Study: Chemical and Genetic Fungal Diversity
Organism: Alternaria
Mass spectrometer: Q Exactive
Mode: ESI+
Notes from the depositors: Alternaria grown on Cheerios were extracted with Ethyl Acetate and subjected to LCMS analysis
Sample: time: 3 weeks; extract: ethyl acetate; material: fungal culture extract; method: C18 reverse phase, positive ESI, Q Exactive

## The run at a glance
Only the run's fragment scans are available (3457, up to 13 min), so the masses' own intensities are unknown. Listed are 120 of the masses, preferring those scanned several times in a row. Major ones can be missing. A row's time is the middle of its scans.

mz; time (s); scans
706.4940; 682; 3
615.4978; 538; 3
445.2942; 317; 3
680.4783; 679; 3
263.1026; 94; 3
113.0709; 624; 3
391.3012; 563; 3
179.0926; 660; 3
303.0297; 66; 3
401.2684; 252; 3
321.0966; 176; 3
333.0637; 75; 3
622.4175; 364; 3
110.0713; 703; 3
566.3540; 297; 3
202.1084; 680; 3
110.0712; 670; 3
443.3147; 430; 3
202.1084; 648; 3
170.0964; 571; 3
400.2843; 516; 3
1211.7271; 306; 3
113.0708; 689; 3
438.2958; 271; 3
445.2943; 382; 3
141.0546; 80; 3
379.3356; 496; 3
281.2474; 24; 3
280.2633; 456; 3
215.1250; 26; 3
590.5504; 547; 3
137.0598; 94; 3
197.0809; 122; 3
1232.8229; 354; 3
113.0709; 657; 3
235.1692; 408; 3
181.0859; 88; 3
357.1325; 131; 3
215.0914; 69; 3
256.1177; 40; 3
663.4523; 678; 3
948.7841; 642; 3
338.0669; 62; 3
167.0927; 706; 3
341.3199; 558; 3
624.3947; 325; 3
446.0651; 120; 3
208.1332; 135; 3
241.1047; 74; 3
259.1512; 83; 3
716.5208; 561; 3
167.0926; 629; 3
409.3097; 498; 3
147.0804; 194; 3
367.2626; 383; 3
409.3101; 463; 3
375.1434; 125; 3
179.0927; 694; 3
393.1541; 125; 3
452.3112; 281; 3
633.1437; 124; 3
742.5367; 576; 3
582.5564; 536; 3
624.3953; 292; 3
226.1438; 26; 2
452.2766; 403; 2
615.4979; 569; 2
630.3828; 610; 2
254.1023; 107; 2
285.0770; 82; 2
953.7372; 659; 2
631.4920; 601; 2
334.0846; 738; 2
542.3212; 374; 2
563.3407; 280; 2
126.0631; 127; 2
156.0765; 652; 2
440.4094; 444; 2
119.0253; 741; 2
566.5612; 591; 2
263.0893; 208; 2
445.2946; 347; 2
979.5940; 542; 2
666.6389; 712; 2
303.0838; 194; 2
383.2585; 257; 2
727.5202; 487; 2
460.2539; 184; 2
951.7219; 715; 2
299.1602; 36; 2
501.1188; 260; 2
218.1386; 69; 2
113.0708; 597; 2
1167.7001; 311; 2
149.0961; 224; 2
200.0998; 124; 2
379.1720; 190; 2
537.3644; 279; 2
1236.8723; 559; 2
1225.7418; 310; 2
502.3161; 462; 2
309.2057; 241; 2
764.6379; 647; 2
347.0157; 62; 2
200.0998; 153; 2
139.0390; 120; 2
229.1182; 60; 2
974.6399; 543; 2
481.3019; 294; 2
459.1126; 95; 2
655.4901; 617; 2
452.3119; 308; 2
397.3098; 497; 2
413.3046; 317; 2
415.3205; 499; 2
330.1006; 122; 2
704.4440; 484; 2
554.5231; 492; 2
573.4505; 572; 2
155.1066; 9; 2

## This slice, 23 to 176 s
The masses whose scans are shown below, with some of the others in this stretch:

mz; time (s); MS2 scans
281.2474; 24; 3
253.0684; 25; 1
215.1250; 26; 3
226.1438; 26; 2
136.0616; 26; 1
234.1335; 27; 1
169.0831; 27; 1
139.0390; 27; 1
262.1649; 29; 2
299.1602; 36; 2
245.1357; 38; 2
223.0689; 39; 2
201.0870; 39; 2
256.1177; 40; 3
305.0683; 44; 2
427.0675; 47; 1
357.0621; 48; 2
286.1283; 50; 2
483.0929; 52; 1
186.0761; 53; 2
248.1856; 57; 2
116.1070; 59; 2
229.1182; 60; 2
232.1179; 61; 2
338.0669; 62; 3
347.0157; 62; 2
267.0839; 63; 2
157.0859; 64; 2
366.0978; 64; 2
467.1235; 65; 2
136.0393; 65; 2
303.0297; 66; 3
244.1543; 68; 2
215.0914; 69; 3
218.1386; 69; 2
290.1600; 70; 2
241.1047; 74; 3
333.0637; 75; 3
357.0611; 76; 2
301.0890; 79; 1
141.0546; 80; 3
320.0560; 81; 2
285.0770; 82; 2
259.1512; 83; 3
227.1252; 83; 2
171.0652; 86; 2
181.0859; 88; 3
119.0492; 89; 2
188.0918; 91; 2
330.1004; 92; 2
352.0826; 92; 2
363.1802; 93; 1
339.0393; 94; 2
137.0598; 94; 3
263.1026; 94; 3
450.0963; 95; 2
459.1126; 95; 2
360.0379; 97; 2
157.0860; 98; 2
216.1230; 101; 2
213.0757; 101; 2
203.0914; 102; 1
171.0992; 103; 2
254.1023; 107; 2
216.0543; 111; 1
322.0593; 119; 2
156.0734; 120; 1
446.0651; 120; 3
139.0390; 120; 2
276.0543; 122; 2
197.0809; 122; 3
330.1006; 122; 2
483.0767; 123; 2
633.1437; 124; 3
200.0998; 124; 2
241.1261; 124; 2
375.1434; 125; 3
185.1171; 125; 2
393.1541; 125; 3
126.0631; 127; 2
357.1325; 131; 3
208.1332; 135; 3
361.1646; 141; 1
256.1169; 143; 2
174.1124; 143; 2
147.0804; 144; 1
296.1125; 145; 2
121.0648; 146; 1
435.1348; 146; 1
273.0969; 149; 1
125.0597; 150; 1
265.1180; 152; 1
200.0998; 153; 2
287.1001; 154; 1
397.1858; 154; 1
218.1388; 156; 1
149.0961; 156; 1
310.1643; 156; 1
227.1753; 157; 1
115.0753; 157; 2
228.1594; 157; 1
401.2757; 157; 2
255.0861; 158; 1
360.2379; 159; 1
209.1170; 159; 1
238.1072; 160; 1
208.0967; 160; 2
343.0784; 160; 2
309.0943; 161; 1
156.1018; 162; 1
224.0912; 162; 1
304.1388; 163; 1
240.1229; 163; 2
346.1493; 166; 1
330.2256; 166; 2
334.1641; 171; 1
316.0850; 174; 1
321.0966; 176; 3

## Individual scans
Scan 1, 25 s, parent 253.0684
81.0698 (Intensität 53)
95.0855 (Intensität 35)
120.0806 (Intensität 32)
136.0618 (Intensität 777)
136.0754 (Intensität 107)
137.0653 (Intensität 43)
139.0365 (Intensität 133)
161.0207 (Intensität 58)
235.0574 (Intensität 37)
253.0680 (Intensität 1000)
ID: Ion formula C10H14NaO6+; adduct and structure open. A better scan would help confirm this.

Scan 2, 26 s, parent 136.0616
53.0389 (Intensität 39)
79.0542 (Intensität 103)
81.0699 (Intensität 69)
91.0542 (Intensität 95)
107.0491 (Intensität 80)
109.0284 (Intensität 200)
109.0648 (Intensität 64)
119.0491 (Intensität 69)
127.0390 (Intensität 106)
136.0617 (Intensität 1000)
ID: Best ion formula, uncertain: C5H6N5+.

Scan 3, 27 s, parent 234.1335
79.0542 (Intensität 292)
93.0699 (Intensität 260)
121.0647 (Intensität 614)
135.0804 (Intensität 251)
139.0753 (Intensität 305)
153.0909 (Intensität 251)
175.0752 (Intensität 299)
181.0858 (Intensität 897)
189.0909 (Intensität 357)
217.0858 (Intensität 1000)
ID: Ion C10H20NO5+, likely [M+NH4]+ of C10H16O5; structure open. Confidence 0.99.
Annotated peaks: 79.0542 C6H7+; 93.0699 C7H9+; 121.0647 C8H9O+; 135.0804 C9H11O+; 139.0753 C8H11O2+; 153.0909 C9H13O2+; 181.0858 C10H13O3+ loss of 2 H2O + NH3

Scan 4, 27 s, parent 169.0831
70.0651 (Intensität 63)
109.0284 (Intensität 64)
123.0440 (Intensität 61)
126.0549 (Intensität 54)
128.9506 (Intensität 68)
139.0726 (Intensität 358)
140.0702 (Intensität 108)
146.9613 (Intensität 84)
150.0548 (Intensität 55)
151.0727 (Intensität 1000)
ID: Best ion formula, uncertain: C5H9N6O+. This ion alone may not settle the call. Confidence 0.82.

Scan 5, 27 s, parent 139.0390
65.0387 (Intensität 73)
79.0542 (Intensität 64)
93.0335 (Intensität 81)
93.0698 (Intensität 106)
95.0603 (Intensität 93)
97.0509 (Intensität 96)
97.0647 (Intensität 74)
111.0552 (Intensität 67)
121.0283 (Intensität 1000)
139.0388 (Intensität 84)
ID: Ion C7H7O3+, likely [M+H]+ of C7H6O3; structure open. Confidence 0.75.
Candidates for C7H6O3 [M+H]+, with the chance of each: 3-(furan-2-yl)prop-2-enoic acid, O=C(O)C=Cc1ccco1, p=13%; 5-(2-oxopropylidene)furan-2-one, CC(=O)C=C1C=CC(=O)O1, p=5%; other, p=82%
Annotated peaks: 65.0387 C5H5+ loss of C2H2O3; 93.0335 C6H5O+ loss of CH2O2; 121.0283 C7H5O2+ loss of H2O; 139.0388 C7H7O3+ (precursor)

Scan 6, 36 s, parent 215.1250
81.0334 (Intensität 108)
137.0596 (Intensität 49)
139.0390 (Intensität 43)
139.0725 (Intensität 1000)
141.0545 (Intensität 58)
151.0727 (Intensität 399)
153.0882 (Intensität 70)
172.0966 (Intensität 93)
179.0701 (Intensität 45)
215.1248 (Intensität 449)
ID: Ion C7H15N6O2+, likely [M+H]+ of C7H14N6O2; structure open. Confidence 0.95.

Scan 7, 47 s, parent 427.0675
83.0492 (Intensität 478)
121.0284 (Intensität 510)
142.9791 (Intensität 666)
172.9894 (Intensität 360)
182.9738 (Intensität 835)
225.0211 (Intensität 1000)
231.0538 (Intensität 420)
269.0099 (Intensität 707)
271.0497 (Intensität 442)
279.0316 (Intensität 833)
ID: Reads as iron adduct ion (FeC15H21N3O8+). Confidence 0.61.

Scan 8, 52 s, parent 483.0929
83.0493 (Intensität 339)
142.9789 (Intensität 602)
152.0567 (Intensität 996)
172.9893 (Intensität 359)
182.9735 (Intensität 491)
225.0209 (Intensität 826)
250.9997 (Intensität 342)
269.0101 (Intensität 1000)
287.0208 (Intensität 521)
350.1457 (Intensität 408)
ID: Small ions: 83.0493 C5H7O+.

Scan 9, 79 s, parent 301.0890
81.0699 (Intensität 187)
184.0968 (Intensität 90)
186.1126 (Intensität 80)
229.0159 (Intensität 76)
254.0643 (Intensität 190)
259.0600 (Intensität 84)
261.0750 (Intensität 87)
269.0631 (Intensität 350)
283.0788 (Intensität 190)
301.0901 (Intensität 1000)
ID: Ion C11H18NaO8+, likely [M+Na]+ of C11H18O8; structure open. Confidence 0.94.
Annotated peaks: 81.0699 C6H9+; 269.0631 C10H14NaO7+ loss of CH4O; 283.0788 C11H16NaO7+ loss of H2O; 301.0901 C11H18NaO8+ (precursor)

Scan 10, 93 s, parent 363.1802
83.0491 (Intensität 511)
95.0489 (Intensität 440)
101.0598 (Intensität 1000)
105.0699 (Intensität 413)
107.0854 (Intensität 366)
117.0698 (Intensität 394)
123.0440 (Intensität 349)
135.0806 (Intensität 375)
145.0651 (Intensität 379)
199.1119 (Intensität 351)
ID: Ion C20H27O6+, likely [M+H]+ of C20H26O6; structure open. Confidence 0.84.
Annotated peaks: 83.0491 C5H7O+; 95.0489 C6H7O+; 101.0598 C5H9O2+; 105.0699 C8H9+; 107.0854 C8H11+; 117.0698 C9H9+; 123.0440 C7H7O2+; 135.0806 C9H11O+; 145.0651 C10H9O+; 199.1119 C14H15O+ loss of C6H12O5

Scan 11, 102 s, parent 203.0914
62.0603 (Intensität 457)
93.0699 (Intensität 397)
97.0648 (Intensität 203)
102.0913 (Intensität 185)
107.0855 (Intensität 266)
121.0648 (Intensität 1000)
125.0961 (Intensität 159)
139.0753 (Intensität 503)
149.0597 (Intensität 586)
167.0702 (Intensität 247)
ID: Best ion formula, uncertain: C9H15O5+. Confidence 0.83.
Annotated peaks: 93.0699 C7H9+ loss of C2H6O5; 97.0648 C6H9O+ loss of C3H6O4; 107.0855 C8H11+ loss of CH4O5; 121.0648 C8H9O+; 125.0961 C8H13O+ loss of CH2O4; 139.0753 C8H11O2+ loss of CH2O2 + H2O; 149.0597 C9H9O2+ loss of 3 H2O; 167.0702 C9H11O3+ loss of 2 H2O

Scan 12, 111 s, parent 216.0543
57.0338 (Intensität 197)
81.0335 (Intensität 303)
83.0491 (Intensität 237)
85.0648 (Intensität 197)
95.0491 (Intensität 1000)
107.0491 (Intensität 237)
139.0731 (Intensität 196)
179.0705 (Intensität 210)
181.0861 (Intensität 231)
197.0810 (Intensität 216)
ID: Small ions: 107.0491 C7H7O+, 95.0491 C6H7O+, 85.0648 C5H9O+, 83.0491 C5H7O+, 81.0335 C5H5O+, 57.0338 C3H5O+.

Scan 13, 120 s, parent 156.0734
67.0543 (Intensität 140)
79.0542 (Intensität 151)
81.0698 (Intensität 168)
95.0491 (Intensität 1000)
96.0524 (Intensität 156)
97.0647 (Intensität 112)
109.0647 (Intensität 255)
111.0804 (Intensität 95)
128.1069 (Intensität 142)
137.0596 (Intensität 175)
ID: Ion C8H11O3+, likely [M+H]+ of C8H10O3; structure open. What was isolated is the M+1 isotope of that ion. Confidence 0.72.

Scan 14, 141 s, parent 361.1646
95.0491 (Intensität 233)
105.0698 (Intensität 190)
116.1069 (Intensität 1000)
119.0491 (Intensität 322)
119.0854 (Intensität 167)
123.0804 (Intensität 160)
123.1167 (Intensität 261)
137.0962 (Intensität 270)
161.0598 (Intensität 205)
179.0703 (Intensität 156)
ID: Best ion formula, uncertain: C20H25O6+. A better scan would help confirm this. Confidence 0.80.
Candidates for C10H12O3 [2M+H]+, with the chance of each: Viridepyronone, CC(=O)CCCc1cccc(=O)o1, p=7%; other, p=93%
Annotated peaks: 95.0491 C6H7O+; 105.0698 C8H9+; 119.0491 C8H7O+; 119.0854 C9H11+; 123.0804 C8H11O+; 123.1167 C9H15+; 137.0962 C9H13O+; 161.0598 C10H9O2+; 179.0703 C10H11O3+ loss of C10H14O3

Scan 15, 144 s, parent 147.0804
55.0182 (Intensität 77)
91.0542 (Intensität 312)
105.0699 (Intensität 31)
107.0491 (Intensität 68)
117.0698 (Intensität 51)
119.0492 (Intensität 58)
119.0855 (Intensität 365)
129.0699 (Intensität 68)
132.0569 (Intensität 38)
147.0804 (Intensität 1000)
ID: Ion formula C10H11O+; adduct and structure open. Confidence 1.00.
Annotated peaks: 55.0182 C3H3O+ loss of C7H8; 91.0542 C7H7+ loss of C3H4O; 105.0699 C8H9+ loss of C2H2O; 107.0491 C7H7O+ loss of C3H4; 117.0698 C9H9+ loss of CH2O; 119.0492 C8H7O+ loss of C2H4; 119.0855 C9H11+ loss of CO; 129.0699 C10H9+ loss of H2O; 132.0569 C9H8O+•; 147.0804 C10H11O+ (precursor)

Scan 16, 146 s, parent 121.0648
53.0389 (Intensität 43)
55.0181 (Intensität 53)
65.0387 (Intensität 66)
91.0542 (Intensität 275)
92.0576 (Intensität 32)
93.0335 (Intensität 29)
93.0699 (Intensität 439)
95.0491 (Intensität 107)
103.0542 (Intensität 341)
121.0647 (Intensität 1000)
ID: Ion formula C8H9O+; adduct and structure open. Confidence 1.00.
Annotated peaks: 53.0389 C4H5+ loss of C4H4O; 55.0181 C3H3O+ loss of C5H6; 65.0387 C5H5+ loss of C3H4O; 91.0542 C7H7+ loss of CH2O; 93.0335 C6H5O+ loss of C2H4; 93.0699 C7H9+ loss of CO; 95.0491 C6H7O+ loss of C2H2; 103.0542 C8H7+ loss of H2O; 121.0647 C8H9O+ (precursor)

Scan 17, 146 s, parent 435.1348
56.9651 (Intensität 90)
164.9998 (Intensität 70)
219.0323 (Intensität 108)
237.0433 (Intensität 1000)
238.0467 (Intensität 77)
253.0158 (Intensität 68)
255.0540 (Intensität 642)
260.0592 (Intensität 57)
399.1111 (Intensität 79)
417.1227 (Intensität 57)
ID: Formula only (level 4): C17H16F2N8O4, [M+H]+.
Annotated peaks: 164.9998 C5H3F2O4+; 219.0323 C6H5F2N4O3+; 260.0592 C8H8F2N5O3+ loss of C9H9N3O; 399.1111 C17H13F2N8O2+ loss of 2 H2O; 417.1227 C17H15F2N8O3+ loss of H2O

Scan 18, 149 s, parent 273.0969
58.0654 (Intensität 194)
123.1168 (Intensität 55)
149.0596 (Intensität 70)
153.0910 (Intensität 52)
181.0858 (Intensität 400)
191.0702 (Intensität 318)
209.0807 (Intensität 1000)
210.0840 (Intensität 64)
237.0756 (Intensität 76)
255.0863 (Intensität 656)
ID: Ion C12H17O7+, likely [M+H]+ of C12H16O7; structure open. Confidence 0.99.
Annotated peaks: 123.1168 C9H15+ loss of C3H2O7; 149.0596 C9H9O2+ loss of C3H8O5; 153.0910 C9H13O2+ loss of C3H4O5; 181.0858 C10H13O3+ loss of C2H4O4; 191.0702 C11H11O3+; 209.0807 C11H13O4+ loss of CH2O2 + H2O; 237.0756 C12H13O5+ loss of 2 H2O; 255.0863 C12H15O6+ loss of H2O

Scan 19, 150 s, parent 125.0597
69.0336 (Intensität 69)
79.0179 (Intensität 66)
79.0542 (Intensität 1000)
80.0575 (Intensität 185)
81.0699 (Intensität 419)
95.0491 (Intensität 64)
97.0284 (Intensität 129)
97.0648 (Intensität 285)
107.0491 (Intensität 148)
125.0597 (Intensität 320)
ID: Ion formula C7H9O2+; adduct and structure open. Confidence 0.99.
Annotated peaks: 69.0336 C4H5O+ loss of C3H4O; 79.0179 C5H3O+ loss of C2H6O; 79.0542 C6H7+ loss of CH2O2; 81.0699 C6H9+ loss of CO2; 95.0491 C6H7O+ loss of CH2O; 97.0284 C5H5O2+ loss of C2H4; 97.0648 C6H9O+ loss of CO; 107.0491 C7H7O+ loss of H2O; 125.0597 C7H9O2+ (precursor)

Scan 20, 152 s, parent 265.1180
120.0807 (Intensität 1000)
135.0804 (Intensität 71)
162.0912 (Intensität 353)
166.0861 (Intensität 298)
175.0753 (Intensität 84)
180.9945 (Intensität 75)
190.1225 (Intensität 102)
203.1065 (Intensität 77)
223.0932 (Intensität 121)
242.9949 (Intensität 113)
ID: Ion C13H17N2O4+, likely [M+H]+ of C13H16N2O4; structure open. Confidence 0.98.
Candidates for C13H16N2O4 [M+H]+, with the chance of each: 2-[[(2S)-2-acetamido-3-phenylpropanoyl]amino]acetic acid, CC(=O)NC(Cc1ccccc1)C(=O)NCC(=O)O, p=19%; 2-[(2-acetamidoacetyl)amino]-3-phenylpropanoic acid, CC(=O)NCC(=O)NC(Cc1ccccc1)C(=O)O, p=6%; other, p=75%
Annotated peaks: 120.0807 C8H10N+ loss of C5H7NO4; 135.0804 C9H11O+ loss of C4H6N2O3; 162.0912 C10H12NO+ loss of C3H5NO3; 166.0861 C9H12NO2+ loss of C4H5NO2; 175.0753 C11H11O2+ loss of C2H6N2O2; 190.1225 C12H16NO+ loss of CHNO3

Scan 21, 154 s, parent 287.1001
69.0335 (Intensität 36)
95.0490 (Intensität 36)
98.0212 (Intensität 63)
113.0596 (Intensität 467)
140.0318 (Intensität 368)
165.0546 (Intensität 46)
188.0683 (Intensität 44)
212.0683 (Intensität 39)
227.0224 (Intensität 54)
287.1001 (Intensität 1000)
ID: Comes out with scan 20, and the two masses fit one molecule, C13H16N2O4, as [M+H]+ there and [M+Na]+ here. So this ion is probably C13H16N2NaO4+.
Candidates for C13H16N2O4 [M+Na]+, with the chance of each: 2-[[(2S)-2-acetamido-3-phenylpropanoyl]amino]acetic acid, CC(=O)NC(Cc1ccccc1)C(=O)NCC(=O)O, p=13%; other, p=87%
Annotated peaks: 69.0335 C4H5O+; 95.0490 C6H7O+ loss of C7H9N2NaO3; 98.0212 C2H5NNaO2+ loss of C11H11NO2; 113.0596 C6H9O2+ loss of C7H7N2NaO2; 140.0318 C4H7NNaO3+ loss of C9H9NO; 165.0546 C9H9O3+ loss of C4H7N2NaO; 188.0683 C9H11NNaO2+ loss of C4H5NO2; 212.0683 C11H11NNaO2+ loss of C2H5NO2; 287.1001 C13H16N2NaO4+ (precursor)

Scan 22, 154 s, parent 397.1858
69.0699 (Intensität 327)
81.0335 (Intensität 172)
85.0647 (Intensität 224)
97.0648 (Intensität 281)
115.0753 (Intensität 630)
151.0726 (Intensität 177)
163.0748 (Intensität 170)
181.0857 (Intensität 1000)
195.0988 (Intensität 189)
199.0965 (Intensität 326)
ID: Ion formula C20H29O8+; adduct and structure open. Confidence 0.99.
Annotated peaks: 69.0699 C5H9+; 81.0335 C5H5O+; 85.0647 C5H9O+; 97.0648 C6H9O+; 115.0753 C6H11O2+; 163.0748 C10H11O2+; 181.0857 C10H13O3+; 199.0965 C10H15O4+ loss of C10H14O4

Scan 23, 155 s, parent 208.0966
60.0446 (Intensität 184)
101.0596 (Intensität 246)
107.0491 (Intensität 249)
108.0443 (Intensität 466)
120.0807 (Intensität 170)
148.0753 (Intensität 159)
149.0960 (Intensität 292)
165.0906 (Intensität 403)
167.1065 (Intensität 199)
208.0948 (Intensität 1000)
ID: Ion C11H14NO3+, likely [M+H]+ of C11H13NO3; structure open. Confidence 0.74.
Annotated peaks: 60.0446 C2H6NO+ loss of C9H8O2; 101.0596 C5H9O2+ loss of C6H5NO; 107.0491 C7H7O+ loss of C4H7NO2; 108.0443 C6H6NO+ loss of C5H8O2; 120.0807 C8H10N+ loss of C3H4O3; 148.0753 C9H10NO+ loss of C2H4O2; 149.0960 C10H13O+ loss of CHNO2; 165.0906 C10H13O2+ loss of HNCO; 208.0948 C11H14NO3+ (precursor)

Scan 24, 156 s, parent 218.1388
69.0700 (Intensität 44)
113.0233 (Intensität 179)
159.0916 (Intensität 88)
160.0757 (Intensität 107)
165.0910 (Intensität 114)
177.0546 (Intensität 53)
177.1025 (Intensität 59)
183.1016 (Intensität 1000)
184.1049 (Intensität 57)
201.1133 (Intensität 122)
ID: Ion C10H20NO4+, likely [M+NH4]+ of C10H16O4; structure open. Confidence 0.99.
Annotated peaks: 69.0700 C5H9+ loss of C5H11NO4; 113.0233 C5H5O3+; 165.0910 C10H13O2+ loss of 2 H2O + NH3; 183.1016 C10H15O3+ loss of H2O + NH3

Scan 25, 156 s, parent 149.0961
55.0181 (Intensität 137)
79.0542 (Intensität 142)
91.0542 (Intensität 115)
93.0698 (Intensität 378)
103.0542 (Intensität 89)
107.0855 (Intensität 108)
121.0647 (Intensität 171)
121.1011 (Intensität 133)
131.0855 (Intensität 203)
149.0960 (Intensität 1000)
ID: Ion formula C10H13O+; adduct and structure open. Possibly formed in the source. Confidence 1.00.
Annotated peaks: 55.0181 C3H3O+ loss of C7H10; 79.0542 C6H7+ loss of C4H6O; 91.0542 C7H7+ loss of C3H6O; 93.0698 C7H9+ loss of C3H4O; 103.0542 C8H7+ loss of C2H6O; 107.0855 C8H11+ loss of C2H2O; 121.0647 C8H9O+ loss of C2H4; 121.1011 C9H13+ loss of CO; 131.0855 C10H11+ loss of H2O; 149.0960 C10H13O+ (precursor)

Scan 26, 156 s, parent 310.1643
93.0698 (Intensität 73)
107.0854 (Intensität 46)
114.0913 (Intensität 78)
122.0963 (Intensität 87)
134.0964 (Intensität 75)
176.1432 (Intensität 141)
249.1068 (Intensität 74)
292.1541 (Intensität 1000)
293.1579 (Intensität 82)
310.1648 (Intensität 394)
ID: Ion formula C16H24NO5+; adduct and structure open. Confidence 0.98.
Annotated peaks: 93.0698 C7H9+; 107.0854 C8H11+; 114.0913 C6H12NO+ loss of C10H12O4; 122.0963 C8H12N+ loss of C8H12O5; 134.0964 C9H12N+ loss of C7H12O5; 176.1432 C12H18N+ loss of C4H6O5; 292.1541 C16H22NO4+ loss of H2O; 310.1648 C16H24NO5+ (precursor)

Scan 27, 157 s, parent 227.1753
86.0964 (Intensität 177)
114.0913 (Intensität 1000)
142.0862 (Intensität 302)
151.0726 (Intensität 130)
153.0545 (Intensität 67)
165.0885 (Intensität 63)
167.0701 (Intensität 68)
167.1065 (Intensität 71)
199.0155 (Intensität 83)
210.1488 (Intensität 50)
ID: Ion formula C12H23N2O2+; adduct and structure open. Confidence 0.98.
Annotated peaks: 86.0964 C5H12N+ loss of C7H11NO2; 114.0913 C6H12NO+ loss of C6H11NO; 142.0862 C7H12NO2+ loss of C5H11N; 167.1065 C10H15O2+ loss of C2H8N2; 210.1488 C12H20NO2+ loss of NH3

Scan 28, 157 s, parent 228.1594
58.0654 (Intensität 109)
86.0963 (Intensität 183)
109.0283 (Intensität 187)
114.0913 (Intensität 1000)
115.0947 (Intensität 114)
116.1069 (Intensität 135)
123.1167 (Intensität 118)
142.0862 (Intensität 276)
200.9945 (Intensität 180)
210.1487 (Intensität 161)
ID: Best ion formula, uncertain: C12H22NO3+. Confidence 0.59.
Annotated peaks: 58.0654 C3H8N+ loss of C9H14O3; 86.0963 C5H12N+ loss of C7H10O3; 109.0283 C6H5O2+; 114.0913 C6H12NO+ loss of C6H10O2; 116.1069 C6H14NO+ loss of C6H8O2; 123.1167 C9H15+ loss of C3H7NO3; 142.0862 C7H12NO2+ loss of C5H10O; 210.1487 C12H20NO2+ loss of H2O

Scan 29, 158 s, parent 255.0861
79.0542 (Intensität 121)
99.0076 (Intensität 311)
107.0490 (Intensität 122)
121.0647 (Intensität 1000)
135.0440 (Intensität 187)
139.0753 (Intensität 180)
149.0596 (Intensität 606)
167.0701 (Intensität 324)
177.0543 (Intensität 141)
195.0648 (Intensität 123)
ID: Ion formula C12H15O6+; adduct and structure open. Confidence 1.00.
Annotated peaks: 79.0542 C6H7+ loss of C6H8O6; 99.0076 C4H3O3+ loss of C8H12O3; 107.0490 C7H7O+ loss of C5H8O5; 121.0647 C8H9O+ loss of C4H6O5; 135.0440 C8H7O2+ loss of C4H8O4; 139.0753 C8H11O2+ loss of C4H4O4; 149.0596 C9H9O2+ loss of C3H6O4; 167.0701 C9H11O3+ loss of C3H4O3; 177.0543 C10H9O3+ loss of C2H6O3; 195.0648 C10H11O4+ loss of C2H4O2

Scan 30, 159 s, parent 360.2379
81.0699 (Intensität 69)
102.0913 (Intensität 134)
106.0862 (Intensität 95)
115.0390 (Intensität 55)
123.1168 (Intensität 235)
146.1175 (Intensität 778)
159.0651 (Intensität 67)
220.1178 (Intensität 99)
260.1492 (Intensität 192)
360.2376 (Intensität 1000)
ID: Ion C18H34NO6+, likely [M+H]+ of C18H33NO6; structure open. Confidence 0.97.
Candidates for C18H33NO6 [M+H]+, with the chance of each: COC(=O)CCC(=O)OCCOCCN1C(C)(C)CC(O)CC1(C)C (in silico), p=13%; COC(=O)CCC(=O)OC1CC(C)(C)N(OCC(C)(C)O)C(C)(C)C1, p=7%; other, p=80%
Annotated peaks: 81.0699 C6H9+; 102.0913 C5H12NO+; 106.0862 C4H12NO2+; 115.0390 C5H7O3+; 123.1168 C9H15+; 146.1175 C7H16NO2+; 159.0651 C7H11O4+; 220.1178 C9H18NO5+ loss of C9H16O; 260.1492 C12H22NO5+ loss of C6H12O; 360.2376 C18H34NO6+ (precursor)

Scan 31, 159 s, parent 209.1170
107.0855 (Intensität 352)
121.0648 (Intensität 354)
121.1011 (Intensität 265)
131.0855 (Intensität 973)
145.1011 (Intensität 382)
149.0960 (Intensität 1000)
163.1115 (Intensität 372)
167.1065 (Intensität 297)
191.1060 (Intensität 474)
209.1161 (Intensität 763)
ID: Precursor ion composition C12H17O3+; no structure assigned.
Annotated peaks: 107.0855 C8H11+ loss of C4H6O3; 121.0648 C8H9O+ loss of C4H8O2; 121.1011 C9H13+ loss of C3H4O3; 131.0855 C10H11+ loss of C2H6O3; 145.1011 C11H13+ loss of CH2O2 + H2O; 149.0960 C10H13O+ loss of C2H4O2; 163.1115 C11H15O+ loss of CH2O2; 167.1065 C10H15O2+ loss of C2H2O; 191.1060 C12H15O2+ loss of H2O; 209.1161 C12H17O3+ (precursor)

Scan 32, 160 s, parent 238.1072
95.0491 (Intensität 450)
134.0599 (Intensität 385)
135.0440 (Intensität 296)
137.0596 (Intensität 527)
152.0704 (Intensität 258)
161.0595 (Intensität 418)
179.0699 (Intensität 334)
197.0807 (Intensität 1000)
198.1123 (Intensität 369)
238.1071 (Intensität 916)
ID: Ion formula C12H16NO4+; adduct and structure open. Confidence 0.98.
Annotated peaks: 95.0491 C6H7O+ loss of C6H9NO3; 134.0599 C8H8NO+ loss of C4H8O3; 135.0440 C8H7O2+ loss of C4H9NO2; 137.0596 C8H9O2+ loss of C4H7NO2; 152.0704 C8H10NO2+ loss of C4H6O2; 161.0595 C10H9O2+ loss of C2H7NO2; 179.0699 C10H11O3+ loss of C2H5NO; 197.0807 C10H13O4+ loss of C2H3N; 238.1071 C12H16NO4+ (precursor)

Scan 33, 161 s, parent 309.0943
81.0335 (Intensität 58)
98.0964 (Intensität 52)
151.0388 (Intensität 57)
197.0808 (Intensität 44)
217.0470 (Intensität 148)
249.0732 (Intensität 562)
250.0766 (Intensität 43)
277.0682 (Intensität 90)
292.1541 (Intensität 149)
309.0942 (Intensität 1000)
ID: Ion C13H18NaO7+, likely [M+Na]+ of C13H18O7; structure open. Confidence 0.98.
Annotated peaks: 81.0335 C5H5O+; 151.0388 C8H7O3+ loss of C5H11NaO4; 197.0808 C10H13O4+ loss of C3H5NaO3; 217.0470 C10H10NaO4+ loss of C3H8O3; 249.0732 C11H14NaO5+ loss of C2H4O2; 277.0682 C12H14NaO6+ loss of CH4O; 309.0942 C13H18NaO7+ (precursor)

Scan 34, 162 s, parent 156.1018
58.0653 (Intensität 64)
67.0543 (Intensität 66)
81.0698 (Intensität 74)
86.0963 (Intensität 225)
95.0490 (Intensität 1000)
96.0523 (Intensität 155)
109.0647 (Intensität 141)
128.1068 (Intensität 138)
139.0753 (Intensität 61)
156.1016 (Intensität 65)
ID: Ion formula C8H14NO2+; adduct and structure open. Confidence 1.00.
Annotated peaks: 67.0543 C5H7+ loss of C3H7NO2; 81.0698 C6H9+ loss of C2H5NO2; 95.0490 C6H7O+ loss of C2H7NO; 109.0647 C7H9O+ loss of CH5NO; 139.0753 C8H11O2+ loss of NH3; 156.1016 C8H14NO2+ (precursor)

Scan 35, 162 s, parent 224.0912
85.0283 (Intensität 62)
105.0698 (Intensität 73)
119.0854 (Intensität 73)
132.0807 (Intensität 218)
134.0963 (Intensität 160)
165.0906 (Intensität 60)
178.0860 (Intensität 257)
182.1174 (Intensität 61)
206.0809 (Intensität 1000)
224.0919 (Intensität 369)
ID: Ion C11H14NO4+, likely [M+H]+ of C11H13NO4; structure open. Confidence 0.83.
Annotated peaks: 85.0283 C4H5O2+ loss of C7H9NO2; 105.0698 C8H9+ loss of C3H5NO4; 119.0854 C9H11+ loss of C2H3NO4; 132.0807 C9H10N+ loss of C2H4O4; 134.0963 C9H12N+ loss of C2H2O4; 165.0906 C10H13O2+ loss of CHNO2; 178.0860 C10H12NO2+ loss of CH2O2; 206.0809 C11H12NO3+ loss of H2O; 224.0919 C11H14NO4+ (precursor)

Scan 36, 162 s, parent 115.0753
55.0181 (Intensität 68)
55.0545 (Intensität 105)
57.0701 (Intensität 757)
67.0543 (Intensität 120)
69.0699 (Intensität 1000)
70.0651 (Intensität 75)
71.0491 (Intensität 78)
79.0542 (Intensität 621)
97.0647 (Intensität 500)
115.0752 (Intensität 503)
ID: Ion formula C6H11O2+; adduct and structure open. Confidence 1.00.
Annotated peaks: 55.0181 C3H3O+ loss of C3H8O; 55.0545 C4H7+ loss of C2H4O2; 57.0701 C4H9+ loss of C2H2O2; 67.0543 C5H7+ loss of CH4O2; 69.0699 C5H9+ loss of CH2O2; 71.0491 C4H7O+ loss of C2H4O; 79.0542 C6H7+ loss of 2 H2O; 97.0647 C6H9O+ loss of H2O; 115.0752 C6H11O2+ (precursor)

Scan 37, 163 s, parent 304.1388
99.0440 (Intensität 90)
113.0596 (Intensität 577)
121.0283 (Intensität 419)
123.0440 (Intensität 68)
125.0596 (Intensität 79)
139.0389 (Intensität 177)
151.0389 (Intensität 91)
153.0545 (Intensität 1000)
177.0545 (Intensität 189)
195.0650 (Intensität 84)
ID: Comes out with scan 33, and the two masses fit one molecule, C13H18O7, as [M+Na]+ there and [M+NH4]+ here. That would make the ion C13H22NO7+.
Annotated peaks: 99.0440 C5H7O2+; 113.0596 C6H9O2+ loss of C7H13NO5; 121.0283 C7H5O2+; 123.0440 C7H7O2+ loss of C6H15NO5; 125.0596 C7H9O2+ loss of C6H13NO5; 139.0389 C7H7O3+ loss of C6H15NO4; 151.0389 C8H7O3+; 153.0545 C8H9O3+ loss of C5H13NO4; 177.0545 C10H9O3+; 195.0650 C10H11O4+

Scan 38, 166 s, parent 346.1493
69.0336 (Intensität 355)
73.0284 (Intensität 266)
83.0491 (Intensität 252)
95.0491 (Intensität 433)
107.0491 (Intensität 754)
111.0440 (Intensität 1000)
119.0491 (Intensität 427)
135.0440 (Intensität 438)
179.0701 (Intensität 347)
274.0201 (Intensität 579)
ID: Ion C15H24NO8+, likely [M+NH4]+ of C15H20O8; structure open. Confidence 0.96.
Annotated peaks: 69.0336 C4H5O+; 73.0284 C3H5O2+; 83.0491 C5H7O+; 95.0491 C6H7O+; 107.0491 C7H7O+; 111.0440 C6H7O2+; 119.0491 C8H7O+; 135.0440 C8H7O2+; 179.0701 C10H11O3+ loss of C5H13NO5

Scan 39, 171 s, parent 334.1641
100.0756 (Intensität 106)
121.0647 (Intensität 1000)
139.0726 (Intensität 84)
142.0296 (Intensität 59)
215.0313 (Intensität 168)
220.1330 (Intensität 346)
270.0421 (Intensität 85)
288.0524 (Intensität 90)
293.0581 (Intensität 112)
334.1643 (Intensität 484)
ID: Best ion formula, uncertain: C18H24NO5+. Confidence 0.61.
Annotated peaks: 100.0756 C5H10NO+; 121.0647 C8H9O+; 220.1330 C13H18NO2+ loss of C5H6O3; 334.1643 C18H24NO5+ (precursor)

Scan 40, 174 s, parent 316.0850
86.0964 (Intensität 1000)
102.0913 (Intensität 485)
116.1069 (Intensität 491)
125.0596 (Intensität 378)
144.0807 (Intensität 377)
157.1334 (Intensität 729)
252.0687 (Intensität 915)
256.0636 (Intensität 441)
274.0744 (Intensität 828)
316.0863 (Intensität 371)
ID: Ion C13H18NO6S+, likely [M+H]+ of C13H17NO6S; structure open. Confidence 0.77.
Annotated peaks: 86.0964 C5H12N+; 102.0913 C5H12NO+; 116.1069 C6H14NO+ loss of C7H4O5S; 125.0596 C7H9O2+ loss of C6H9NO4S; 144.0807 C10H10N+ loss of C3H8O6S; 252.0687 C12H14NO3S+ loss of CH2O2 + H2O; 256.0636 C11H14NO4S+ loss of C2H4O2; 274.0744 C11H16NO5S+ loss of C2H2O; 316.0863 C13H18NO6S+ (precursor)

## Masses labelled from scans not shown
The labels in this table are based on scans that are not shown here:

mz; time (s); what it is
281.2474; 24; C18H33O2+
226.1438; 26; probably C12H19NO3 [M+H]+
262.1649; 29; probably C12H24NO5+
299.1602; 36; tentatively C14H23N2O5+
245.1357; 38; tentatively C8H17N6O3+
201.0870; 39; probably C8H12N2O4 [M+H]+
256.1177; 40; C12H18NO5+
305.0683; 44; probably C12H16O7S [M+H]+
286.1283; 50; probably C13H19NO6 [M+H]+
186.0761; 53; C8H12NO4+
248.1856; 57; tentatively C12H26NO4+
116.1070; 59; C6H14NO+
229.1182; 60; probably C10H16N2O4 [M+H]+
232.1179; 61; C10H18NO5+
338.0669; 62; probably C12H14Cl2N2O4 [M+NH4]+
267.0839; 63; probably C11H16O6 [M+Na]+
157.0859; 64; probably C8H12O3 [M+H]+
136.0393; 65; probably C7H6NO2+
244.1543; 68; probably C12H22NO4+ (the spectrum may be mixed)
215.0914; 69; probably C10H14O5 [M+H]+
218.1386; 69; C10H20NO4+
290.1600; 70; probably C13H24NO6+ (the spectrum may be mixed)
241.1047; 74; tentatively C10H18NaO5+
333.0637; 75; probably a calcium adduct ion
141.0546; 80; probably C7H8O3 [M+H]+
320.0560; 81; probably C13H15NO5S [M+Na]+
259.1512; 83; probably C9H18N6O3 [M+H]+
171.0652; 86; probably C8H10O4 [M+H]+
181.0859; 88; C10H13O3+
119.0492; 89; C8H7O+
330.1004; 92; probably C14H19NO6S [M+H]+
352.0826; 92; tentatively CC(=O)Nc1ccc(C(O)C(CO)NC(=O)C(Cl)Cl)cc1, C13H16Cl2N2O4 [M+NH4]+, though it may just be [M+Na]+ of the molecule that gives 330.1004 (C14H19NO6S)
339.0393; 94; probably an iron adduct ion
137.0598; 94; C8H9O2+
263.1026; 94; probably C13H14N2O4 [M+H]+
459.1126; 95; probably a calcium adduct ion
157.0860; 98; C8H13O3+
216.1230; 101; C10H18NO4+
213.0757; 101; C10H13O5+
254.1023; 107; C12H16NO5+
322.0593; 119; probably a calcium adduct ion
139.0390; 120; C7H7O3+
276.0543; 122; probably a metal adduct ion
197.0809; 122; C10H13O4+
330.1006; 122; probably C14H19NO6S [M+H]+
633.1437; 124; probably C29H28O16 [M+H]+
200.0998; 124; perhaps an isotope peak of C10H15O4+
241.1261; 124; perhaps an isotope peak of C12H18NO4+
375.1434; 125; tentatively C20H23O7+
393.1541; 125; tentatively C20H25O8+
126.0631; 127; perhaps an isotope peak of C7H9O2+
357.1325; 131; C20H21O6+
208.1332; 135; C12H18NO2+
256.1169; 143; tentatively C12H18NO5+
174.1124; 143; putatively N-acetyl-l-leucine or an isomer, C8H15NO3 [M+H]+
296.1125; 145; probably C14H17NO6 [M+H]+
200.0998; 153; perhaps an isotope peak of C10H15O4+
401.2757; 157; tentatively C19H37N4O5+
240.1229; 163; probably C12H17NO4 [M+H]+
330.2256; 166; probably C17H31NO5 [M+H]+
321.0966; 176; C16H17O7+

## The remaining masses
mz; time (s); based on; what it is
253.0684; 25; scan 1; probably C10H14NaO6+
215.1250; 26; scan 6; probably C7H14N6O2 [M+H]+
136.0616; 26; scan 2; tentatively C5H6N5+
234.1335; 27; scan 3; probably C10H16O5 [M+NH4]+
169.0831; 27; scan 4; tentatively C5H9N6O+
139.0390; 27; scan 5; probably C7H6O3 [M+H]+
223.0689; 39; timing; probably [M+Na]+ of the molecule that gives 201.0870 (C8H12N2O4)
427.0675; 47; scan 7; probably an iron adduct ion
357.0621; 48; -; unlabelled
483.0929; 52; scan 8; unlabelled
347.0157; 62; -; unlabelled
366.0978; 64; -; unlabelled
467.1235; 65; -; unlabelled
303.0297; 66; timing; probably [M+H-H2O]+ of the molecule that gives 338.0669 (C12H14Cl2N2O4)
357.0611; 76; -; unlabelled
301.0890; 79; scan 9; probably C11H18O8 [M+Na]+
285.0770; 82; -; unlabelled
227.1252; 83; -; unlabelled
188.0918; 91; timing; probably [M+NH4]+ of the molecule that gives 171.0652 (C8H10O4)
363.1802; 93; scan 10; probably C20H26O6 [M+H]+
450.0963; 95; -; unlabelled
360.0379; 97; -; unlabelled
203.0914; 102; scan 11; tentatively C9H15O5+
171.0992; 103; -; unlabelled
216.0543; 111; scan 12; unlabelled
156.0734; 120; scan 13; perhaps an isotope peak of C8H11O3+
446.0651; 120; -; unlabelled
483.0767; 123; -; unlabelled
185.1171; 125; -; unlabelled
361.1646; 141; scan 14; tentatively C20H25O6+
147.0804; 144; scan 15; C10H11O+
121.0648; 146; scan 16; C8H9O+
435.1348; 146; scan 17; probably C17H16F2N8O4 [M+H]+
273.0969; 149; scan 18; probably C12H16O7 [M+H]+
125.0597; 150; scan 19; C7H9O2+
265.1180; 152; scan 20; probably C13H16N2O4 [M+H]+
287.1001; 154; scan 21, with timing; probably [M+Na]+ of the molecule that gives 265.1180 (C13H16N2O4)
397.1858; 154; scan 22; C20H29O8+
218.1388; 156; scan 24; probably C10H16O4 [M+NH4]+
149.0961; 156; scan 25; C10H13O+
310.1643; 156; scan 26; C16H24NO5+
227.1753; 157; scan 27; C12H23N2O2+
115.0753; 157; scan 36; C6H11O2+
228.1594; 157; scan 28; tentatively C12H22NO3+
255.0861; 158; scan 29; C12H15O6+
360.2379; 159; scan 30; probably C18H33NO6 [M+H]+
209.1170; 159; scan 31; C12H17O3+
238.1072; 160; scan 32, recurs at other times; C12H16NO4+ (perhaps background, or a peak's tail)
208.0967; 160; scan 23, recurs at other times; probably C11H13NO3 [M+H]+ (perhaps background, or a peak's tail)
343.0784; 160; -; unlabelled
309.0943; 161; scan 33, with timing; probably [M+Na]+ of the molecule that gives 304.1388 (C13H18O7)
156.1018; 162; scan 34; C8H14NO2+
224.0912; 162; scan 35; probably C11H13NO4 [M+H]+
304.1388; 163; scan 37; probably C13H18O7 [M+NH4]+
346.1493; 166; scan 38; probably C15H20O8 [M+NH4]+
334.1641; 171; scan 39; tentatively C18H24NO5+
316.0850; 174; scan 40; probably C13H17NO6S [M+H]+

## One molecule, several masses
- At 39 s, 2 masses probably come from one molecule, C8H12N2O4: 201.0870 [M+H]+ and 223.0689 [M+Na]+.
- At 62 s, 2 masses probably come from one molecule, C12H14Cl2N2O4: 338.0669 [M+NH4]+ and 303.0297 [M+H-H2O]+.
- At 86 s, 2 masses probably come from one molecule, C8H10O4: 171.0652 [M+H]+ and 188.0918 [M+NH4]+.
- At 152 s, 2 masses probably come from one molecule, C13H16N2O4: 265.1180 [M+H]+ and 287.1001 [M+Na]+.
- At 163 s, 2 masses probably come from one molecule, C13H18O7: 304.1388 [M+NH4]+ and 309.0943 [M+Na]+.